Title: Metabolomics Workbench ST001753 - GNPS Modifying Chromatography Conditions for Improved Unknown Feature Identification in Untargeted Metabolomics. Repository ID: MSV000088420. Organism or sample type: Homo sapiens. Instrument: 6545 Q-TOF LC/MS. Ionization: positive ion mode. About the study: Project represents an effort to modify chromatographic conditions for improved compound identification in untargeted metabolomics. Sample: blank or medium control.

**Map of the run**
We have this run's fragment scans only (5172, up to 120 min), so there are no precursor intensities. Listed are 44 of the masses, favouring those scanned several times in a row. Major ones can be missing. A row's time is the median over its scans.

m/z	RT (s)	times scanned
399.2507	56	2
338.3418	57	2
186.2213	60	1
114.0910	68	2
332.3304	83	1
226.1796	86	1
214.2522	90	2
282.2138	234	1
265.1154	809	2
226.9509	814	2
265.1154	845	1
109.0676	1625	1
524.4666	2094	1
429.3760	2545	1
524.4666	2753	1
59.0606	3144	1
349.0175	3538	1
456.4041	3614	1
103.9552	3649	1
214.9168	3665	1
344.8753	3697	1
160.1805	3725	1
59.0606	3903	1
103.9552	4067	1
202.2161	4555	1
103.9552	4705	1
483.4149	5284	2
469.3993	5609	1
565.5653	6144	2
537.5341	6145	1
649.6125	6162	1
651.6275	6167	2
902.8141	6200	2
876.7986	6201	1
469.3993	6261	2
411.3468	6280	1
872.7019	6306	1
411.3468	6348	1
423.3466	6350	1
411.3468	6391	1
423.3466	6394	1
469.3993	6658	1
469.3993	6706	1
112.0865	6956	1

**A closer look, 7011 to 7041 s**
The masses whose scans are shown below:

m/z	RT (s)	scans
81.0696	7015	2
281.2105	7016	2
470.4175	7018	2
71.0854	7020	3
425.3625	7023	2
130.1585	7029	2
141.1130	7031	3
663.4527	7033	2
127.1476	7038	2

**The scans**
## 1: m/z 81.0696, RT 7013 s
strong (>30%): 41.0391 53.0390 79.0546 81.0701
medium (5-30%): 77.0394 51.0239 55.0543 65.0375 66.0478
Tentative composition C6H9+. Possibly formed in the source.
Fragment ions: 81.0701 C6H9+ (precursor); 55.0543 C4H7+ (loss of C2H2); 53.0390 C4H5+ (loss of C2H4); 51.0239 C4H3+ (loss of C2H6); 41.0391 C3H5+ (loss of C3H4)

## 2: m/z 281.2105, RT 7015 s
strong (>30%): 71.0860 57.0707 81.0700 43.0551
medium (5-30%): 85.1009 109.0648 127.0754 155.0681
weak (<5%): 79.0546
Ion formula C17H29O3+; adduct and structure open.
Fragment ions: 127.0754 C7H11O2+; 109.0648 C7H9O+; 85.1009 C6H13+; 81.0700 C6H9+; 79.0546 C6H7+; 71.0860 C5H11+; 57.0707 C4H9+; 43.0551 C3H7+

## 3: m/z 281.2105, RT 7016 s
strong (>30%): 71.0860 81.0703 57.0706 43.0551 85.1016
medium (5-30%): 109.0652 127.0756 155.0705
Ion formula C17H29O3+; adduct and structure open.
Fragment ions: 155.0705 C8H11O3+; 127.0756 C7H11O2+; 109.0652 C7H9O+; 85.1016 C6H13+; 81.0703 C6H9+; 71.0860 C5H11+; 57.0706 C4H9+; 43.0551 C3H7+

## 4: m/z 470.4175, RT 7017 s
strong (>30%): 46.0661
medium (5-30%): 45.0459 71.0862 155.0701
Formula candidates: C28H56NO4+ 0.50. If C28H56NO4+: fragment formulas: 155.0701 C8H11O3+, 71.0862 C5H11+, 46.0661 C2H8N+. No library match.

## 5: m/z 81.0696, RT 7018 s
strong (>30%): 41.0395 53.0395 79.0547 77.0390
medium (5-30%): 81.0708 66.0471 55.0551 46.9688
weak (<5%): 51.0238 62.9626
Tentative composition C6H9+. Possibly formed in the source.
Fragment ions: 81.0708 C6H9+ (precursor); 55.0551 C4H7+ (loss of C2H2); 53.0395 C4H5+ (loss of C2H4); 51.0238 C4H3+ (loss of C2H6); 41.0395 C3H5+ (loss of C3H4)

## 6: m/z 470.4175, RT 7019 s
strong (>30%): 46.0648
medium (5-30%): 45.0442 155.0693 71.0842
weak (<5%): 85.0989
Fragments with one fitting formula: 46.0648 C2H8N+. Formula candidates: C28H56NO4+ 0.47. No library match.

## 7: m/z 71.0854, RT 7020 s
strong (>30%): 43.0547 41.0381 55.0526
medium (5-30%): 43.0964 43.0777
Ion formula C5H11+; adduct and structure open. A better scan would help confirm this.
Fragment ions: 43.0547 C3H7+ (loss of C2H4); 41.0381 C3H5+ (loss of C2H6)

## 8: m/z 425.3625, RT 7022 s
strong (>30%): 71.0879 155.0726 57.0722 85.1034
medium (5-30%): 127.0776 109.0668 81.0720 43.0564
Tentative composition C26H49O4+. This spectrum alone may not be enough to confirm it. Much of the strong signal is not assigned to this ion.

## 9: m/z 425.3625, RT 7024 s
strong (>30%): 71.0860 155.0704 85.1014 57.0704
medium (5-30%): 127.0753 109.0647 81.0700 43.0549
DINCH, C26H48O4, [M+H]+, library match (level 2). SMILES CC(C)CCCCCCOC(=O)C1CCCCC1C(=O)OCCCCCCC(C)C.
Fragment ions: 155.0704 C8H11O3+; 127.0753 C7H11O2+; 109.0647 C7H9O+; 85.1014 C6H13+ (piece *CCCC(C)C); 81.0700 C6H9+; 71.0860 C5H11+ (piece *CCC(C)C); 57.0704 C4H9+ (piece *CC(C)C)

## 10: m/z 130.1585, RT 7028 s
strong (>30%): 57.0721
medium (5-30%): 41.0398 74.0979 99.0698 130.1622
Ion formula C8H20N+; adduct and structure open. A better scan would help confirm this. Much of the strong signal is not assigned to this ion.

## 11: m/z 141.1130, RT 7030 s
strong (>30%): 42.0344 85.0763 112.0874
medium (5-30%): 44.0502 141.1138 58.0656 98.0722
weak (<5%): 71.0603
Level 2: Methenamine | C6H12N4 | [M+H]+ | C1N2CN3CN1CN(C2)C3. (Organoheterocyclic compounds > Triazinanes).
Fragment ions: 141.1138 C6H13N4+ (precursor); 112.0874 C5H10N3+ (loss of CH3N); 98.0722 C4H8N3+ (loss of C2H5N); 85.0763 C4H9N2+ (loss of C2H4N2); 71.0603 C3H7N2+ (loss of C3H6N2); 58.0656 C3H8N+ (loss of C3H5N3); 44.0502 C2H6N+ (loss of C4H7N3); 42.0344 C2H4N+ (loss of C4H9N3)

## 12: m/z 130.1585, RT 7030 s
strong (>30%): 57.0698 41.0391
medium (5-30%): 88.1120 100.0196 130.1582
Ion formula C8H20N+; adduct and structure open. Class: Organonitrogen compounds.
Fragment ions: 130.1582 C8H20N+ (precursor); 88.1120 C5H14N+ (loss of C3H6); 57.0698 C4H9+ (loss of C4H11N); 41.0391 C3H5+

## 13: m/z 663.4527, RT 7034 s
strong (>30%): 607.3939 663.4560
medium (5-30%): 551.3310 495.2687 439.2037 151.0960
Likely Tris(2,4-di-tert-butylphenyl)phosphate, CC(C)(C)c1ccc(OP(=O)(Oc2ccc(C(C)(C)C)cc2C(C)(C)C)Oc2ccc(C(C)(C)C)cc2C(C)(C)C)c(C(C)(C)C)c1 (C42H63O4P, [M+H]+). Class: Organic phosphoric acids and derivatives.
Structure candidates for C42H63O4P [M+H]+, most likely first: Tris(2,4-di-tert-butylphenyl)phosphate, CC(C)(C)c1ccc(OP(=O)(Oc2ccc(C(C)(C)C)cc2C(C)(C)C)Oc2ccc(C(C)(C)C)cc2C(C)(C)C)c(C(C)(C)C)c1 (0.75); not listed (0.25)
Fragment ions: 663.4560 C42H64O4P+ (precursor); 607.3939 C38H56O4P+ (loss of C4H8); 551.3310 C34H48O4P+; 495.2687 C30H40O4P+; 439.2037 C26H32O4P+

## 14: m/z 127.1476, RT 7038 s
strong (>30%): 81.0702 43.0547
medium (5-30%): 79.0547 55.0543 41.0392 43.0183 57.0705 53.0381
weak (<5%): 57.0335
Ion formula C9H19+; adduct and structure open. Much of the strong signal is not assigned to this ion.

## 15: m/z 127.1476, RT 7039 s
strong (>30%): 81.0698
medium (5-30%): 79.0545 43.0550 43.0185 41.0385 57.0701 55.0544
Ion formula C9H19+; adduct and structure open. Much of the strong signal is not assigned to this ion.

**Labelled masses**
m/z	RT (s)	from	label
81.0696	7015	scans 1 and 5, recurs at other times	tentatively C6H9+ (perhaps background, or a peak's tail)
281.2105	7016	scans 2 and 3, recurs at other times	C17H29O3+ (perhaps background, or a peak's tail)
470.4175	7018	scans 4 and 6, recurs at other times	unassigned (perhaps background, or a peak's tail)
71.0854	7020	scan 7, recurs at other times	probably C5H11+ (perhaps background, or a peak's tail)
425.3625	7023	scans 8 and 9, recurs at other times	putatively DINCH, C26H48O4 [M+H]+, usually a lab contaminant (perhaps background, or a peak's tail)
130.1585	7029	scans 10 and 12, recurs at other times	probably C8H20N+ (the spectrum may be mixed) (perhaps background, or a peak's tail)
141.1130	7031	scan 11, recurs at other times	putatively Methenamine, C6H12N4 [M+H]+, usually a lab contaminant (perhaps background, or a peak's tail)
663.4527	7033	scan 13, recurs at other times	likely Tris(2,4-di-tert-butylphenyl)phosphate, C42H63O4P [M+H]+, usually a lab contaminant (perhaps background, or a peak's tail)
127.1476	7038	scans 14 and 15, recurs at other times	probably C9H19+ (the spectrum may be mixed) (perhaps background, or a peak's tail)